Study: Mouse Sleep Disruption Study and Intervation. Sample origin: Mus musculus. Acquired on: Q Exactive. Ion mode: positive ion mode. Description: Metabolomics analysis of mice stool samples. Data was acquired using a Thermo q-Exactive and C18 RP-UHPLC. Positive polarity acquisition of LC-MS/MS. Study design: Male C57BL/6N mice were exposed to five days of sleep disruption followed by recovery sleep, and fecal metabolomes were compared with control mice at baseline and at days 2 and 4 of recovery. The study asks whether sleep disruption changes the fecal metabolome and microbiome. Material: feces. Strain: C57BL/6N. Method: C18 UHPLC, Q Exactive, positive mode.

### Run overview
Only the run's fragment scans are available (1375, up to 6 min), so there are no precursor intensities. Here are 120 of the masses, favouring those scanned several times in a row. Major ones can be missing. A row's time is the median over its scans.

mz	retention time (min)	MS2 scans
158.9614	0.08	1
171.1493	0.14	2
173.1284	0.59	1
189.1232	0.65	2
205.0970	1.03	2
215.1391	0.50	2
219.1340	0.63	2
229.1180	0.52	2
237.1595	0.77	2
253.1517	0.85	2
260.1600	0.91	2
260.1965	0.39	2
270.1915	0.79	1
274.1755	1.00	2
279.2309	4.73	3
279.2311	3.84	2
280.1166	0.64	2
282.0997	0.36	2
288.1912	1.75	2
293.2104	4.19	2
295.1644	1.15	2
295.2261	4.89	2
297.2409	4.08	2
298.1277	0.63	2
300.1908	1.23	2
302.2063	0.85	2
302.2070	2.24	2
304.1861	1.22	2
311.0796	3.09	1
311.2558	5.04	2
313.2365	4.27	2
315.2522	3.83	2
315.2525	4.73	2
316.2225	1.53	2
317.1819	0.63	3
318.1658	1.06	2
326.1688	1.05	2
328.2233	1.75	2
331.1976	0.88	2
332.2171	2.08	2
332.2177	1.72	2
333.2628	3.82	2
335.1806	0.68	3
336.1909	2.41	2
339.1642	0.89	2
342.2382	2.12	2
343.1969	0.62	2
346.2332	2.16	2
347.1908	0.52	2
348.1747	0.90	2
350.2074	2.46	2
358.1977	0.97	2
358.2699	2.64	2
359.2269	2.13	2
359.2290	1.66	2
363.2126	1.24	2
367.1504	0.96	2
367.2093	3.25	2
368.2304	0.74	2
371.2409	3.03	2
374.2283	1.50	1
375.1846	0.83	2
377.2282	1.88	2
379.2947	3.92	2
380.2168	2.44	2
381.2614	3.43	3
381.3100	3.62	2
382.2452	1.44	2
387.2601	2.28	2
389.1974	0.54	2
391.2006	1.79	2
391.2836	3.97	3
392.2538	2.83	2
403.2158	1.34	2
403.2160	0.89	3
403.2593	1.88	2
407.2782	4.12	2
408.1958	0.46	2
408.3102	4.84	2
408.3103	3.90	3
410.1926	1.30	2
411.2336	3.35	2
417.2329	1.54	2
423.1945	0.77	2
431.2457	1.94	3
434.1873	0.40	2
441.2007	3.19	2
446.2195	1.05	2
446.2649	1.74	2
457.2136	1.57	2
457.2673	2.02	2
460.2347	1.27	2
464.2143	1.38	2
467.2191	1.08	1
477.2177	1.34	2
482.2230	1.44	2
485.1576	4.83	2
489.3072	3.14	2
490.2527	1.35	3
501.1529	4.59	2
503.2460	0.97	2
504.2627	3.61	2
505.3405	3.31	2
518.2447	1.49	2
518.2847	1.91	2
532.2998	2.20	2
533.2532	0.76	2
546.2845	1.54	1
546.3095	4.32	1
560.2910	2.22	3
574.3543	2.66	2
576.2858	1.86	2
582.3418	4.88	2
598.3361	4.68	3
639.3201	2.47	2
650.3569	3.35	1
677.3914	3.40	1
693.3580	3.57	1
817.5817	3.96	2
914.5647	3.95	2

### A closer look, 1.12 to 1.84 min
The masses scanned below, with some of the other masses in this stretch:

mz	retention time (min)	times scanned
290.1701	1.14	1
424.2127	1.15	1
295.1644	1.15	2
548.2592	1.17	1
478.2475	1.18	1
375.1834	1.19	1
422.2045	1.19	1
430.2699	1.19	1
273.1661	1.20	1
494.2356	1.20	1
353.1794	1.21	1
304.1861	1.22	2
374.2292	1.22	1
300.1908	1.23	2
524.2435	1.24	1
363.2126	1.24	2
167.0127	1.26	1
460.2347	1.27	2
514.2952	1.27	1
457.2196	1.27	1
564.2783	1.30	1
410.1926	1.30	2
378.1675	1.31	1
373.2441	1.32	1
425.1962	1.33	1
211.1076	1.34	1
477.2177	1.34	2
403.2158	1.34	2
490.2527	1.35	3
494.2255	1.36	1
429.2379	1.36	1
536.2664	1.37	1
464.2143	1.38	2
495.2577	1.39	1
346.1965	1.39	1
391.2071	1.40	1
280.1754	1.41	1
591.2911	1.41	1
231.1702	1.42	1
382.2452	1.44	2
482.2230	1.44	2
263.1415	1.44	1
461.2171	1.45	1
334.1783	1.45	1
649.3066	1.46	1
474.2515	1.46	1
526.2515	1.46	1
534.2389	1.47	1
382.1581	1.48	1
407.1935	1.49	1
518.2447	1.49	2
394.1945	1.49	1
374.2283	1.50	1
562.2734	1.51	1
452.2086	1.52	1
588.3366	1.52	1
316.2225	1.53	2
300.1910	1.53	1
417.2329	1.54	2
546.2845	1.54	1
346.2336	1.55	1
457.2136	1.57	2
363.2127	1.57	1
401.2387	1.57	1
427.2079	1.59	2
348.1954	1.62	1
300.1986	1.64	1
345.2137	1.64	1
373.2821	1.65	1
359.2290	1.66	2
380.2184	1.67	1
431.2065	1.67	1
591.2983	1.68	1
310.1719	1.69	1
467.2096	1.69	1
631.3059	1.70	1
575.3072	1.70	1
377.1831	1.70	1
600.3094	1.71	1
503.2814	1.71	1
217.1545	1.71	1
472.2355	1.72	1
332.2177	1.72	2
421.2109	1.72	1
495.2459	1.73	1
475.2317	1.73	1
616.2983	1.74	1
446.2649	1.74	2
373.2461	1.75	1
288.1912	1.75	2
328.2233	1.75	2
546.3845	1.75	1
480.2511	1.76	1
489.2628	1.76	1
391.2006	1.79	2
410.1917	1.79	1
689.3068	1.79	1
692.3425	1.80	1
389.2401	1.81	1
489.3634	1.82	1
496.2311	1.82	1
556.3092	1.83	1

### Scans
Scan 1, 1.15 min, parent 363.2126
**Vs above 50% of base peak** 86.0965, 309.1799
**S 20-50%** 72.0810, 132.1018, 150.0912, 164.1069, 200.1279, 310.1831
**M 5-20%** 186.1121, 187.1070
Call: Ion C16H31N2O7+, likely [M+H]+ of C16H30N2O7; structure open.
Peak assignments: 72.0810 C4H10N+; 86.0965 C5H12N+; 132.1018 C6H14NO2+; 150.0912 C9H12NO+; 164.1069 C10H14NO+; 186.1121 C9H16NO3+ (loss of C7H15NO4); 187.1070 C8H15N2O3+ (loss of C8H16O4); 200.1279 C10H18NO3+ (loss of C6H13NO4); 309.1799 C16H25N2O4+ (loss of 3 H2O)

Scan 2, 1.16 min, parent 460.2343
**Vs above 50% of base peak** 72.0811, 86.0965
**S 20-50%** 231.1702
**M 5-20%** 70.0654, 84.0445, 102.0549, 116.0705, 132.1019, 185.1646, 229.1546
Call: Fragments with one fitting formula: 132.1019 C6H14NO2+, 116.0705 C5H10NO2+, 102.0549 C4H8NO2+, 86.0965 C5H12N+, 84.0445 C4H6NO+, 72.0811 C4H10N+, 70.0654 C4H8N+. Often a marker: 86.0965 (leucine or isoleucine immonium); isomers are possible.

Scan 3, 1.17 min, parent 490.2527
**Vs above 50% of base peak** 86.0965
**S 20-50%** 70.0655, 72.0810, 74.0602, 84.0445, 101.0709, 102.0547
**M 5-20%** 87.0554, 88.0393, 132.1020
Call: Tentative composition C20H36N5O9+. This scan alone may not settle the call.
Peak assignments: 70.0655 C4H8N+; 72.0810 C4H10N+; 74.0602 C3H8NO+; 84.0445 C4H6NO+; 86.0965 C5H12N+; 87.0554 C3H7N2O+; 88.0393 C3H6NO2+; 101.0709 C4H9N2O+; 102.0547 C4H8NO2+; 132.1020 C6H14NO2+

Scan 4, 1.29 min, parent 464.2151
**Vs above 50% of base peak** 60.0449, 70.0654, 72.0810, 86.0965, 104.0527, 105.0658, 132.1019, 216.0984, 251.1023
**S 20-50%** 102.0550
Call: Fragments with one fitting formula: 132.1019 C6H14NO2+, 105.0658 C3H9N2O2+, 102.0550 C4H8NO2+, 86.0965 C5H12N+, 72.0810 C4H10N+, 70.0654 C4H8N+, 60.0449 C2H6NO+. Often a marker: 86.0965 (leucine or isoleucine immonium), 70.0654 (proline immonium); isomers are possible.

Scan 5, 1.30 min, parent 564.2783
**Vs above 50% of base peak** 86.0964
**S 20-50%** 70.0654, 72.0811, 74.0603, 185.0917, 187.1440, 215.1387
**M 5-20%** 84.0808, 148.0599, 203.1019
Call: Fragments with one fitting formula: 86.0964 C5H12N+, 84.0808 C5H10N+, 74.0603 C3H8NO+, 72.0811 C4H10N+, 70.0654 C4H8N+. Often a marker: 86.0964 (leucine or isoleucine immonium), 84.0808 (lysine or pipecolate immonium), 70.0654 (proline immonium); isomers are possible. Formula candidates: C24H42N3O12+, score 0.11.

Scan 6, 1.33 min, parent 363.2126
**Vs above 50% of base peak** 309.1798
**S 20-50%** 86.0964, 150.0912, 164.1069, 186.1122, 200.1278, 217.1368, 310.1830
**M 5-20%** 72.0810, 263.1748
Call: Tentative composition C16H31N2O7+. This scan alone may not settle the call.
Peak assignments: 72.0810 C4H10N+; 86.0964 C5H12N+; 150.0912 C9H12NO+; 164.1069 C10H14NO+; 186.1122 C9H16NO3+ (loss of C7H15NO4); 200.1278 C10H18NO3+ (loss of C6H13NO4); 263.1748 C15H23N2O2+; 309.1798 C16H25N2O4+ (loss of 3 H2O)

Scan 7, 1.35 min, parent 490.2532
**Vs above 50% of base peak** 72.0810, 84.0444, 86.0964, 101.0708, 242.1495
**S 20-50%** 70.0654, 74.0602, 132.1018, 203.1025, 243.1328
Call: Fragments with one fitting formula: 132.1018 C6H14NO2+, 101.0708 C4H9N2O+, 86.0964 C5H12N+, 84.0444 C4H6NO+, 74.0602 C3H8NO+, 72.0810 C4H10N+, 70.0654 C4H8N+. Often a marker: 86.0964 (leucine or isoleucine immonium), 84.0444 (glutamate or glutamine fragment), 70.0654 (proline immonium); isomers are possible. Formula candidates: C25H36N3O7+, score 0.17.

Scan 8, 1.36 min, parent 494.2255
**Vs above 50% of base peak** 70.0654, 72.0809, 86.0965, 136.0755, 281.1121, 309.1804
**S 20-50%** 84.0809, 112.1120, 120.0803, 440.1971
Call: Fragments with one fitting formula: 112.1120 C7H14N+, 86.0965 C5H12N+, 84.0809 C5H10N+, 72.0809 C4H10N+, 70.0654 C4H8N+. Often a marker: 86.0965 (leucine or isoleucine immonium), 84.0809 (lysine or pipecolate immonium), 70.0654 (proline immonium); isomers are possible.

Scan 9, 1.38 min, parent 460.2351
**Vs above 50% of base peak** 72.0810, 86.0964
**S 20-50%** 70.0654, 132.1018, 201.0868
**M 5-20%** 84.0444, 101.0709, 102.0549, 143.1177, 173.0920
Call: Fragments with one fitting formula: 173.0920 C7H13N2O3+, 143.1177 C7H15N2O+, 132.1018 C6H14NO2+, 102.0549 C4H8NO2+, 101.0709 C4H9N2O+, 86.0964 C5H12N+, 84.0444 C4H6NO+, 72.0810 C4H10N+, 70.0654 C4H8N+. Often a marker: 86.0964 (leucine or isoleucine immonium), 84.0444 (glutamate or glutamine fragment), 70.0654 (proline immonium); isomers are possible.

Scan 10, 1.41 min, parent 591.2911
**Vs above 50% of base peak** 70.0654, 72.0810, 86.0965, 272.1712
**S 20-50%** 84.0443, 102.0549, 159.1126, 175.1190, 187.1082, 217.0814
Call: Fragments with one fitting formula: 159.1126 C7H15N2O2+, 102.0549 C4H8NO2+, 86.0965 C5H12N+, 84.0443 C4H6NO+, 72.0810 C4H10N+, 70.0654 C4H8N+. Often a marker: 86.0965 (leucine or isoleucine immonium), 84.0443 (glutamate or glutamine fragment), 70.0654 (proline immonium); isomers are possible.

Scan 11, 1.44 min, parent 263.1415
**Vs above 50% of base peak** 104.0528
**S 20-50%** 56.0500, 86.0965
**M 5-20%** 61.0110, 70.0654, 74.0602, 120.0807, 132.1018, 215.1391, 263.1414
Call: Ion formula C11H23N2O3S+; adduct and structure open.
Peak assignments: 56.0500 C3H6N+; 61.0110 C2H5S+; 70.0654 C4H8N+ (loss of C7H15NO3S); 74.0602 C3H8NO+ (loss of C8H15NO2S); 86.0965 C5H12N+ (loss of C6H11NO3S); 104.0528 C4H10NS+ (loss of C7H13NO3); 132.1018 C6H14NO2+ (loss of C5H9NOS); 215.1391 C10H19N2O3+ (loss of CH4S); 263.1414 precursor

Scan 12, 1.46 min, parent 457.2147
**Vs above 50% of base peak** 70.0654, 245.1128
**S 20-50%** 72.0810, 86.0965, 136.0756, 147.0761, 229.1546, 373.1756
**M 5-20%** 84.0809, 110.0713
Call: Tentative composition C21H33N2O9+. This scan alone may not settle the call.
Peak assignments: 70.0654 C4H8N+; 72.0810 C4H10N+; 84.0809 C5H10N+; 86.0965 C5H12N+; 147.0761 C5H11N2O3+; 229.1546 C11H21N2O3+; 245.1128 C10H17N2O5+; 373.1756 C20H25N2O5+

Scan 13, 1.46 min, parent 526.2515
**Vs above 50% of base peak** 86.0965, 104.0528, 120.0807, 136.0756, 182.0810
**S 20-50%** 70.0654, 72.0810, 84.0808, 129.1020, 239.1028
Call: Ion C23H36N5O9+, likely [M+H]+ of C23H35N5O9; structure open.
Chance of each structure for C23H35N5O9 [M+H]+: 0.21 CC(C)CC(N)C(=O)NC(CO)C(=O)NC(CO)C(=O)NCC(=O)NC(Cc1ccc(O)cc1)C(=O)O (in silico); 0.79 other
Peak assignments: 70.0654 C4H8N+; 72.0810 C4H10N+; 84.0808 C5H10N+; 86.0965 C5H12N+; 182.0810 C9H12NO3+; 239.1028 C11H15N2O4+

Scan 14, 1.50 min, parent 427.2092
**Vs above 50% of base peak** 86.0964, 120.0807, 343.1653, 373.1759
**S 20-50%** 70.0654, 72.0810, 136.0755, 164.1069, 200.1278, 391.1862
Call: Fragments with one fitting formula: 164.1069 C10H14NO+, 86.0964 C5H12N+, 72.0810 C4H10N+, 70.0654 C4H8N+. Often a marker: 86.0964 (leucine or isoleucine immonium), 70.0654 (proline immonium); isomers are possible. Formula candidates: C17H35N2O8S+, score 0.09.

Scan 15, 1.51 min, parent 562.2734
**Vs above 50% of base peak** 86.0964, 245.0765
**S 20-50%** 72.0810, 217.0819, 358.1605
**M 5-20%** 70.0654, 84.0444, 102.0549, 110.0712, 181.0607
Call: Tentative composition C23H40N5O11+. This scan alone may not settle the call.
Peak assignments: 70.0654 C4H8N+; 72.0810 C4H10N+; 84.0444 C4H6NO+; 86.0964 C5H12N+; 102.0549 C4H8NO2+; 110.0712 C5H8N3+; 181.0607 C8H9N2O3+; 217.0819 C8H13N2O5+; 245.0765 C9H13N2O6+; 358.1605 C15H24N3O7+

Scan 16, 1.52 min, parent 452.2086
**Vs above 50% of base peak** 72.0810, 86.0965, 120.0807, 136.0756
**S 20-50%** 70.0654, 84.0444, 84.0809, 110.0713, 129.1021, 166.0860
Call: Fragments with one fitting formula: 86.0965 C5H12N+, 84.0809 C5H10N+, 84.0444 C4H6NO+, 72.0810 C4H10N+, 70.0654 C4H8N+. Often a marker: 86.0965 (leucine or isoleucine immonium), 84.0809 (lysine or pipecolate immonium), 84.0444 (glutamate or glutamine fragment); isomers are possible.

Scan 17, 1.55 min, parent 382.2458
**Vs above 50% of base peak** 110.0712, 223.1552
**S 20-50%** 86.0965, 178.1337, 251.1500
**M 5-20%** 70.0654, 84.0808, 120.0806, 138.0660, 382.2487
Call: Tentatively CCC(C)C(NC(=O)C(Cc1cnc[nH]1)NC(=O)C(N)CC(C)C)C(=O)O or a related isomer (C18H31N5O4, [M+H]+).
Peak assignments: 70.0654 C4H8N+; 84.0808 C5H10N+; 86.0965 C5H12N+; 110.0712 C5H8N3+; 138.0660 C6H8N3O+; 178.1337 C10H16N3+; 223.1552 C11H19N4O+ (loss of C7H13NO3); 251.1500 C12H19N4O2+ (loss of C6H13NO2); 382.2487 precursor

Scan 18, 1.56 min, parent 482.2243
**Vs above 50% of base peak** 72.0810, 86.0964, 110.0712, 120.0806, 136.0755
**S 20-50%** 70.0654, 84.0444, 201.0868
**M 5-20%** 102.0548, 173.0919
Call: Tentative composition C19H33N5NaO8+. Another ion of the same compound would help confirm this.
Peak assignments: 70.0654 C4H8N+; 72.0810 C4H10N+; 84.0444 C4H6NO+; 86.0964 C5H12N+; 102.0548 C4H8NO2+; 110.0712 C5H8N3+; 173.0919 C7H13N2O3+; 201.0868 C8H13N2O4+

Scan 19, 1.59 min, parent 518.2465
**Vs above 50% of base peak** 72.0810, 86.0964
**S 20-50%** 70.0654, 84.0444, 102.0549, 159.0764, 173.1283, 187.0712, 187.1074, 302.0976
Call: Ion C21H36N5O10+, likely [M+H]+ of C21H35N5O10; structure open. This scan alone may not settle the call.
Peak assignments: 70.0654 C4H8N+; 72.0810 C4H10N+; 84.0444 C4H6NO+; 86.0964 C5H12N+; 102.0549 C4H8NO2+; 159.0764 C6H11N2O3+; 173.1283 C8H17N2O2+; 187.0712 C7H11N2O4+; 187.1074 C8H15N2O3+; 302.0976 C11H16N3O7+

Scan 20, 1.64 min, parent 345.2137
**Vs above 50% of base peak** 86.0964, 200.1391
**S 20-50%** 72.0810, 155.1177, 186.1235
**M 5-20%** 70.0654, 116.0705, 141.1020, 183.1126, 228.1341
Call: Tentatively Asn-Ile-Val, CCC(C)C(NC(=O)C(N)CC(N)=O)C(=O)NC(C(=O)O)C(C)C or a related isomer (C15H28N4O5, [M+H]+).
Chance of each structure for C15H28N4O5 [M+H]+: 0.29 Asn-Ile-Val, CCC(C)C(NC(=O)C(N)CC(N)=O)C(=O)NC(C(=O)O)C(C)C; 0.07 Asn-Leu-Val, CC(C)CC(NC(=O)C(N)CC(N)=O)C(=O)NC(C(=O)O)C(C)C; 0.64 other
Peak assignments: 70.0654 C4H8N+; 72.0810 C4H10N+; 86.0964 C5H12N+; 116.0705 C5H10NO2+; 141.1020 C7H13N2O+; 155.1177 C8H15N2O+ (loss of C7H14N2O4); 183.1126 C9H15N2O2+ (loss of C6H14N2O3); 186.1235 C8H16N3O2+ (loss of C7H13NO3); 200.1391 C9H18N3O2+ (loss of C6H11NO3); 228.1341 C10H18N3O3+ (loss of C5H11NO2)

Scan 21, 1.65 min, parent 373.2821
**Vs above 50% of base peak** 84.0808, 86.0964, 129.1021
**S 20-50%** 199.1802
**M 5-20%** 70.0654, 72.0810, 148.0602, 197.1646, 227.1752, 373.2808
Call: Tentatively Lys-Ile-Leu, CCC(C)C(NC(=O)C(N)CCCCN)C(=O)NC(CC(C)C)C(=O)O or a related isomer (C18H36N4O4, [M+H]+).
Peak assignments: 70.0654 C4H8N+; 72.0810 C4H10N+; 84.0808 C5H10N+; 86.0964 C5H12N+; 148.0602 C5H10NO4+; 197.1646 C11H21N2O+ (loss of C7H16N2O3); 199.1802 C11H23N2O+ (loss of C7H14N2O3); 227.1752 C12H23N2O2+ (loss of C6H14N2O2); 373.2808 precursor

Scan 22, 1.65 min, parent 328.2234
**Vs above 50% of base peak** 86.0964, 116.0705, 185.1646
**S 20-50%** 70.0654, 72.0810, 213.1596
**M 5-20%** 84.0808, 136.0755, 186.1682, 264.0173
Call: Ion C16H30N3O4+, likely [M+H]+ of C16H29N3O4; structure open. Class: Carboxylic acids and derivatives.
Chance of each structure for C16H29N3O4 [M+H]+: 0.10 Ile-Val-Pro, CCC(C)C(N)C(=O)NC(C(=O)N1CCCC1C(=O)O)C(C)C; 0.08 Val-Ile-Pro, CCC(C)C(NC(=O)C(N)C(C)C)C(=O)N1CCCC1C(=O)O; 0.06 Leu-Val-Pro, CC(C)CC(N)C(=O)NC(C(=O)N1CCCC1C(=O)O)C(C)C; 0.04 Val-Leu-Pro, CC(C)CC(NC(=O)C(N)C(C)C)C(=O)N1CCCC1C(=O)O; 0.72 other
Peak assignments: 70.0654 C4H8N+; 72.0810 C4H10N+; 84.0808 C5H10N+; 86.0964 C5H12N+; 116.0705 C5H10NO2+; 185.1646 C10H21N2O+ (loss of C6H9NO3); 213.1596 C11H21N2O2+ (loss of C5H9NO2)

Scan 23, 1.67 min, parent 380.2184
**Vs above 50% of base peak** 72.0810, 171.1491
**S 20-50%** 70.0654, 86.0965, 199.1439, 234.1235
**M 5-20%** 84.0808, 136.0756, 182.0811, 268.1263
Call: Tentatively Val-Val-Tyr, CC(C)C(N)C(=O)NC(C(=O)NC(Cc1ccc(O)cc1)C(=O)O)C(C)C or a related isomer (C19H29N3O5, [M+H]+).
Peak assignments: 70.0654 C4H8N+; 72.0810 C4H10N+; 84.0808 C5H10N+; 86.0965 C5H12N+; 171.1491 C9H19N2O+; 182.0811 C9H12NO3+ (loss of C10H18N2O2); 199.1439 C10H19N2O2+ (loss of C9H11NO3); 234.1235 C12H16N3O2+ (loss of C7H14O3)

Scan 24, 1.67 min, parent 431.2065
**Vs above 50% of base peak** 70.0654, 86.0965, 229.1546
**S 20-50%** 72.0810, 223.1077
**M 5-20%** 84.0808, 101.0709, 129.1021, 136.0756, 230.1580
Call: Fragments with one fitting formula: 101.0709 C4H9N2O+, 86.0965 C5H12N+, 84.0808 C5H10N+, 72.0810 C4H10N+, 70.0654 C4H8N+. Often a marker: 86.0965 (leucine or isoleucine immonium), 70.0654 (proline immonium); isomers are possible. Formula candidates: C25H27N4O3+, score 0.33.

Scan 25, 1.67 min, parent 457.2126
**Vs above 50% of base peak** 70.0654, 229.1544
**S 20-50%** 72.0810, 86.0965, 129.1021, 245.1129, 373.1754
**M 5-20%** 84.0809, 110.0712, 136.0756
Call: Fragments with one fitting formula: 110.0712 C5H8N3+, 86.0965 C5H12N+, 84.0809 C5H10N+, 72.0810 C4H10N+, 70.0654 C4H8N+. Often a marker: 86.0965 (leucine or isoleucine immonium), 84.0809 (lysine or pipecolate immonium), 70.0654 (proline immonium); isomers are possible.

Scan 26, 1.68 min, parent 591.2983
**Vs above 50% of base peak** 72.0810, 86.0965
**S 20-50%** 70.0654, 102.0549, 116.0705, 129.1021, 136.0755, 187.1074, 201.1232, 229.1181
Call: Fragments with one fitting formula: 116.0705 C5H10NO2+, 102.0549 C4H8NO2+, 86.0965 C5H12N+, 72.0810 C4H10N+, 70.0654 C4H8N+. Often a marker: 86.0965 (leucine or isoleucine immonium), 70.0654 (proline immonium); isomers are possible.

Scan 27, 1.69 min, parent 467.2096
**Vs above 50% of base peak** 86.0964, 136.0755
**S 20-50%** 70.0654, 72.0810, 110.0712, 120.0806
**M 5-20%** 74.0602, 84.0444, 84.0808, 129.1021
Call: Tentative composition C19H32N4NaO8+. Another ion of the same compound would help confirm this.
Peak assignments: 70.0654 C4H8N+; 72.0810 C4H10N+; 74.0602 C3H8NO+; 84.0444 C4H6NO+; 84.0808 C5H10N+; 86.0964 C5H12N+; 110.0712 C5H8N3+

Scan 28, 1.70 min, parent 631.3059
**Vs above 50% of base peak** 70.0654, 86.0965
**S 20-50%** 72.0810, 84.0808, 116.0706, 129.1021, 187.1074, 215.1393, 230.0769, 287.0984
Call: Fragments with one fitting formula: 116.0706 C5H10NO2+, 86.0965 C5H12N+, 84.0808 C5H10N+, 72.0810 C4H10N+, 70.0654 C4H8N+. Often a marker: 86.0965 (leucine or isoleucine immonium), 84.0808 (lysine or pipecolate immonium), 70.0654 (proline immonium); isomers are possible.

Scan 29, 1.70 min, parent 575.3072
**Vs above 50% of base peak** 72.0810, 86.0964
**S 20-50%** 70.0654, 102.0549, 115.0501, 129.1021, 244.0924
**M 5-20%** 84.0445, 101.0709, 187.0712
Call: Fragments with one fitting formula: 115.0501 C4H7N2O2+, 102.0549 C4H8NO2+, 101.0709 C4H9N2O+, 86.0964 C5H12N+, 84.0445 C4H6NO+, 72.0810 C4H10N+, 70.0654 C4H8N+. Often a marker: 86.0964 (leucine or isoleucine immonium), 84.0445 (glutamate or glutamine fragment), 70.0654 (proline immonium); isomers are possible.

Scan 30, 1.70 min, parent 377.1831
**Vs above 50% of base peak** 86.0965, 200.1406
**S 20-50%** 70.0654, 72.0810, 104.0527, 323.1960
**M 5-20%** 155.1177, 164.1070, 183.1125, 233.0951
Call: Tentatively Asn-Met-Ile, CCC(C)C(NC(=O)C(CCSC)NC(=O)C(N)CC(N)=O)C(=O)O or a related isomer (C15H28N4O5S, [M+H]+).
Peak assignments: 70.0654 C4H8N+; 72.0810 C4H10N+; 86.0965 C5H12N+; 104.0527 C4H10NS+; 155.1177 C8H15N2O+; 164.1070 C10H14NO+; 183.1125 C9H15N2O2+ (loss of C6H14N2O3S); 233.0951 C9H17N2O3S+ (loss of C6H12N2O2)

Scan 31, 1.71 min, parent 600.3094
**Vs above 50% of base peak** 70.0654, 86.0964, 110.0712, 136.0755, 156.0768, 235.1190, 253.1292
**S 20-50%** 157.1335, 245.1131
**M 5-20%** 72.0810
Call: Tentative composition C29H42N7O7+. This scan alone may not settle the call.
Peak assignments: 70.0654 C4H8N+; 72.0810 C4H10N+; 86.0964 C5H12N+; 110.0712 C5H8N3+; 156.0768 C6H10N3O2+; 157.1335 C8H17N2O+; 235.1190 C11H15N4O2+; 253.1292 C11H17N4O3+

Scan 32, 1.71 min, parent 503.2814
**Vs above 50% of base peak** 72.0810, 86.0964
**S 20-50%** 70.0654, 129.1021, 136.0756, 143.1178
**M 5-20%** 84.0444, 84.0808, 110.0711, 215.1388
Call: Fragments with one fitting formula: 143.1178 C7H15N2O+, 110.0711 C5H8N3+, 86.0964 C5H12N+, 84.0808 C5H10N+, 84.0444 C4H6NO+, 72.0810 C4H10N+, 70.0654 C4H8N+. Often a marker: 110.0711 (histidine immonium), 86.0964 (leucine or isoleucine immonium), 84.0808 (lysine or pipecolate immonium); isomers are possible. Formula candidates: C21H39N6O8+, score 0.08.

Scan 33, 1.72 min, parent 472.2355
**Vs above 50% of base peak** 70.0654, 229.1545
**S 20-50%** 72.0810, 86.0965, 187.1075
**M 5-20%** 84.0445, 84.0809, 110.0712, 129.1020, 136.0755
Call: Fragments with one fitting formula: 110.0712 C5H8N3+, 86.0965 C5H12N+, 84.0809 C5H10N+, 84.0445 C4H6NO+, 72.0810 C4H10N+, 70.0654 C4H8N+. Often a marker: 86.0965 (leucine or isoleucine immonium), 70.0654 (proline immonium); isomers are possible.

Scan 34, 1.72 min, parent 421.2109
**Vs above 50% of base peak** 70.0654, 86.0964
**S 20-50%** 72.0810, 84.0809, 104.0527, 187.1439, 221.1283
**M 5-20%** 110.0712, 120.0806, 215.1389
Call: Tentative composition C17H33N4O6S+.
Peak assignments: 70.0654 C4H8N+; 72.0810 C4H10N+; 84.0809 C5H10N+; 86.0964 C5H12N+; 104.0527 C4H10NS+; 110.0712 C5H8N3+; 187.1439 C9H19N2O2+; 215.1389 C10H19N2O3+; 221.1283 C12H17N2O2+

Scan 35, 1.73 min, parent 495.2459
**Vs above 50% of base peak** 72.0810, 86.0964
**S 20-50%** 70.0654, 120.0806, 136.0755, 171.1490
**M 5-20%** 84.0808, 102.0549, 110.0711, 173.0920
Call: Tentative composition C23H35N4O8+. This scan alone may not settle the call.
Peak assignments: 70.0654 C4H8N+; 72.0810 C4H10N+; 84.0808 C5H10N+; 86.0964 C5H12N+; 102.0549 C4H8NO2+; 110.0711 C5H8N3+; 171.1490 C9H19N2O+; 173.0920 C7H13N2O3+

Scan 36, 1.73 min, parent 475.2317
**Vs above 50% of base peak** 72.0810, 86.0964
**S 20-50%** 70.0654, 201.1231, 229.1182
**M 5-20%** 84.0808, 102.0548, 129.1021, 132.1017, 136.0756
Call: Fragments with one fitting formula: 132.1017 C6H14NO2+, 102.0548 C4H8NO2+, 86.0964 C5H12N+, 84.0808 C5H10N+, 72.0810 C4H10N+, 70.0654 C4H8N+. Often a marker: 86.0964 (leucine or isoleucine immonium), 84.0808 (lysine or pipecolate immonium), 70.0654 (proline immonium); isomers are possible.

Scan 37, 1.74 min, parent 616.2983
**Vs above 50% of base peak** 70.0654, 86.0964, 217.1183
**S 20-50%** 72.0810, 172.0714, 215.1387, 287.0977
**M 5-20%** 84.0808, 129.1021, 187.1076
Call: Fragments with one fitting formula: 172.0714 C6H10N3O3+, 86.0964 C5H12N+, 84.0808 C5H10N+, 72.0810 C4H10N+, 70.0654 C4H8N+. Often a marker: 86.0964 (leucine or isoleucine immonium), 84.0808 (lysine or pipecolate immonium), 70.0654 (proline immonium); isomers are possible.

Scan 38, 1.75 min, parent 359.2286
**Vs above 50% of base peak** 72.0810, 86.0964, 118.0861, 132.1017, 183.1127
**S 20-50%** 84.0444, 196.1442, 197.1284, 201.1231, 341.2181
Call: Tentatively Gln-Val-Leu, CC(C)CC(NC(=O)C(NC(=O)C(N)CCC(N)=O)C(C)C)C(=O)O or a related isomer (C16H30N4O5, [M+H]+).
Chance of each structure for C16H30N4O5 [M+H]+: 0.33 Gln-Val-Leu, CC(C)CC(NC(=O)C(NC(=O)C(N)CCC(N)=O)C(C)C)C(=O)O; 0.12 Gln-Val-Ile, CCC(C)C(NC(=O)C(NC(=O)C(N)CCC(N)=O)C(C)C)C(=O)O; 0.55 other
Peak assignments: 72.0810 C4H10N+; 84.0444 C4H6NO+; 86.0964 C5H12N+; 118.0861 C5H12NO2+; 132.1017 C6H14NO2+; 183.1127 C9H15N2O2+ (loss of C7H16N2O3); 196.1442 C10H18N3O+ (loss of C6H13NO4); 197.1284 C10H17N2O2+ (loss of C6H14N2O3); 201.1231 C9H17N2O3+ (loss of C7H14N2O2); 341.2181 C16H29N4O4+ (loss of H2O)

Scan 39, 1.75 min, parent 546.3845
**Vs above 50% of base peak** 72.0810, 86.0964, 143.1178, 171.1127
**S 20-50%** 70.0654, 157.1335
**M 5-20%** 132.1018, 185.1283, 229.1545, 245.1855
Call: Fragments with one fitting formula: 171.1127 C8H15N2O2+, 157.1335 C8H17N2O+, 143.1178 C7H15N2O+, 132.1018 C6H14NO2+, 86.0964 C5H12N+, 72.0810 C4H10N+, 70.0654 C4H8N+. Often a marker: 86.0964 (leucine or isoleucine immonium), 70.0654 (proline immonium); isomers are possible.

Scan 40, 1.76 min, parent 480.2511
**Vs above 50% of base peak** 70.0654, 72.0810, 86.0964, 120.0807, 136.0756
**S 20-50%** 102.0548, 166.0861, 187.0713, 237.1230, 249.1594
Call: Fragments with one fitting formula: 102.0548 C4H8NO2+, 86.0964 C5H12N+, 72.0810 C4H10N+, 70.0654 C4H8N+. Often a marker: 86.0964 (leucine or isoleucine immonium), 70.0654 (proline immonium); isomers are possible. Formula candidates: C24H38N3O5S+, score 0.17.

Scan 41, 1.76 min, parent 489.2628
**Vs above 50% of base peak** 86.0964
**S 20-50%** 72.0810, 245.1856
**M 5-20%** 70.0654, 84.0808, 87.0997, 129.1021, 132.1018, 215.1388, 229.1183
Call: Fragments with one fitting formula: 132.1018 C6H14NO2+, 86.0964 C5H12N+, 84.0808 C5H10N+, 72.0810 C4H10N+, 70.0654 C4H8N+. Often a marker: 86.0964 (leucine or isoleucine immonium), 70.0654 (proline immonium); isomers are possible. Formula candidates: C23H41N2O7S+, score 0.10.

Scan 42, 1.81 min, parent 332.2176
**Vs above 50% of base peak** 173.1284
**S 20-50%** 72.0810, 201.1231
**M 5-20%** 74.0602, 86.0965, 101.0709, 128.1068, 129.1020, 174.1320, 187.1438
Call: Ion C15H30N3O5+, likely [M+H]+ of C15H29N3O5; structure open.
Chance of each structure for C15H29N3O5 [M+H]+: 0.20 Thr-Val-Leu, CC(C)CC(NC(=O)C(NC(=O)C(N)C(C)O)C(C)C)C(=O)O; 0.14 Thr-Val-Ile, CCC(C)C(NC(=O)C(NC(=O)C(N)C(C)O)C(C)C)C(=O)O; 0.66 other
Peak assignments: 72.0810 C4H10N+; 74.0602 C3H8NO+; 86.0965 C5H12N+; 101.0709 C4H9N2O+; 128.1068 C7H14NO+; 173.1284 C8H17N2O2+ (loss of C7H13NO3); 187.1438 C9H19N2O2+ (loss of C6H11NO3); 201.1231 C9H17N2O3+ (loss of C6H13NO2)

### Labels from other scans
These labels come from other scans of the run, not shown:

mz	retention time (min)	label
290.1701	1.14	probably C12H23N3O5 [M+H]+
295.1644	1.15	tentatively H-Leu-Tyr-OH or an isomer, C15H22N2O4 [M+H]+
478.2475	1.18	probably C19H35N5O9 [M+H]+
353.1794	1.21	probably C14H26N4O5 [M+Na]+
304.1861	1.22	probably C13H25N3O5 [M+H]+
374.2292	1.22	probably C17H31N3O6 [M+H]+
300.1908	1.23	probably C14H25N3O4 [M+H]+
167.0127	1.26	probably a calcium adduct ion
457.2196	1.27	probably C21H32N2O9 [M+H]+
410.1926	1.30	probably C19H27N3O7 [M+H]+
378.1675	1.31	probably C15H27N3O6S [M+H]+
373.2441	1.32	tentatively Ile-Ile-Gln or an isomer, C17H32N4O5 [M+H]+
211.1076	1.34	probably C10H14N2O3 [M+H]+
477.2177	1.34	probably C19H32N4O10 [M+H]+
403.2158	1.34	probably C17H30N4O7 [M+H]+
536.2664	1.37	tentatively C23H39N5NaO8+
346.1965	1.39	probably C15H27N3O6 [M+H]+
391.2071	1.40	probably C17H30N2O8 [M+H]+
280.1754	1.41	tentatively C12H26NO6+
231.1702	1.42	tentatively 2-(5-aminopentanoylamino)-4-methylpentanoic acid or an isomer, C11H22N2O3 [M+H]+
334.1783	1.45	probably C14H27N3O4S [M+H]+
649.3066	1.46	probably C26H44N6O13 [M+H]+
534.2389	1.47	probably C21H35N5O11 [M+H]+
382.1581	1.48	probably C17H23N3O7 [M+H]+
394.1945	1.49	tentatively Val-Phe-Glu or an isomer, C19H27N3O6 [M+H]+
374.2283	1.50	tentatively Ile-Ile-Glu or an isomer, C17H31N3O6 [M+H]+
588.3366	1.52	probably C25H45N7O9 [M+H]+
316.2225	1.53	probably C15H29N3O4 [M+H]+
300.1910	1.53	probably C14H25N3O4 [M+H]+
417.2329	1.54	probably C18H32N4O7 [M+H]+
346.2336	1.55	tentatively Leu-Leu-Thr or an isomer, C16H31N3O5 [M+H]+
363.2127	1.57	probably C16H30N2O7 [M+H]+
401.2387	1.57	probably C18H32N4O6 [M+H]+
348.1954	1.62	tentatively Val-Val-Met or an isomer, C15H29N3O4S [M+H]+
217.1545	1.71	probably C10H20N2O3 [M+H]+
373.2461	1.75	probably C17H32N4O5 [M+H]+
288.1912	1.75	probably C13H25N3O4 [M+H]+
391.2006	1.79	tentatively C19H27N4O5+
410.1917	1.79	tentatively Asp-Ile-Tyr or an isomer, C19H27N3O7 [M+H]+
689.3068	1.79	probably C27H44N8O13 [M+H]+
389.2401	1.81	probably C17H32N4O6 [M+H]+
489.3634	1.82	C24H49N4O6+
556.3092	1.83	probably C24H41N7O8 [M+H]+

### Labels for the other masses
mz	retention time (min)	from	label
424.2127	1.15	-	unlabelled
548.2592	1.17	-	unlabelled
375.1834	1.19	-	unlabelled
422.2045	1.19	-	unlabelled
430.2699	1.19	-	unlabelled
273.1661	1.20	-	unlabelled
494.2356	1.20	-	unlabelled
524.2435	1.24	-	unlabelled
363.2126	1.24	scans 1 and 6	probably C16H30N2O7 [M+H]+
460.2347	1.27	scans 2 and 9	unlabelled
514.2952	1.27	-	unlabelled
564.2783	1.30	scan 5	unlabelled
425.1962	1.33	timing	probably [M+Na]+ of the molecule that gives 403.2158 (C17H30N4O7)
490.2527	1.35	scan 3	tentatively C20H36N5O9+
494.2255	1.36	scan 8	unlabelled
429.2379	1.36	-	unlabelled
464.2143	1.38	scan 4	unlabelled
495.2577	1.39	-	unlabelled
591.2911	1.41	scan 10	unlabelled
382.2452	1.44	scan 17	tentatively CCC(C)C(NC(=O)C(Cc1cnc[nH]1)NC(=O)C(N)CC(C)C)C(=O)O or an isomer, C18H31N5O4 [M+H]+
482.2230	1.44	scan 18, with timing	tentatively C19H33N5NaO8+, though it may just be [M+H-2H2O]+ of the molecule that gives 518.2447 (C21H35N5O10)
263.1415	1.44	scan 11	C11H23N2O3S+
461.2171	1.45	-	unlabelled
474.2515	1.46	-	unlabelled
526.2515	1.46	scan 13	probably C23H35N5O9 [M+H]+
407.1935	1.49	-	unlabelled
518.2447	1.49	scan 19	probably C21H35N5O10 [M+H]+
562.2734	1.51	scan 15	tentatively C23H40N5O11+
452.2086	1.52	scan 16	unlabelled
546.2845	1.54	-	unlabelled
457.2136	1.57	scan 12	tentatively C21H33N2O9+
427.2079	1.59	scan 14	unlabelled
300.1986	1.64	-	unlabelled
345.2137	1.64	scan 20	tentatively Asn-Ile-Val or an isomer, C15H28N4O5 [M+H]+
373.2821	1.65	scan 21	tentatively Lys-Ile-Leu or an isomer, C18H36N4O4 [M+H]+
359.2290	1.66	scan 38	tentatively Gln-Val-Leu or an isomer, C16H30N4O5 [M+H]+
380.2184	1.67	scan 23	tentatively Val-Val-Tyr or an isomer, C19H29N3O5 [M+H]+
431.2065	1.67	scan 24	unlabelled
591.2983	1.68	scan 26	unlabelled
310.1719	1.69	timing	probably [M+Na]+ of the molecule that gives 288.1912 (C13H25N3O4)
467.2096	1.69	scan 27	tentatively C19H32N4NaO8+
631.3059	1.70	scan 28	unlabelled
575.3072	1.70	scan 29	unlabelled
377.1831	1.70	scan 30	tentatively Asn-Met-Ile or an isomer, C15H28N4O5S [M+H]+
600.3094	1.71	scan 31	tentatively C29H42N7O7+
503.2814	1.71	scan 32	unlabelled
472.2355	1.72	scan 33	unlabelled
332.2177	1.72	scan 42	probably C15H29N3O5 [M+H]+
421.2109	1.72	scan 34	tentatively C17H33N4O6S+
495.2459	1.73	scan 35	tentatively C23H35N4O8+
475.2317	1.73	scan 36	unlabelled
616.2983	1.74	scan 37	unlabelled
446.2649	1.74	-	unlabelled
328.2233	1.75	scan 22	probably C16H29N3O4 [M+H]+
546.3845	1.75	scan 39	unlabelled
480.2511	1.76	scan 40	unlabelled
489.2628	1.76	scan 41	unlabelled
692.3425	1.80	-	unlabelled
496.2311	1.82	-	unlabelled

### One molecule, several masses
- At 1.34 min, 2 masses probably come from one molecule, C17H30N4O7: 403.2158 [M+H]+ and 425.1962 [M+Na]+.
- At 1.75 min, 2 masses probably come from one molecule, C13H25N3O4: 288.1912 [M+H]+ and 310.1719 [M+Na]+.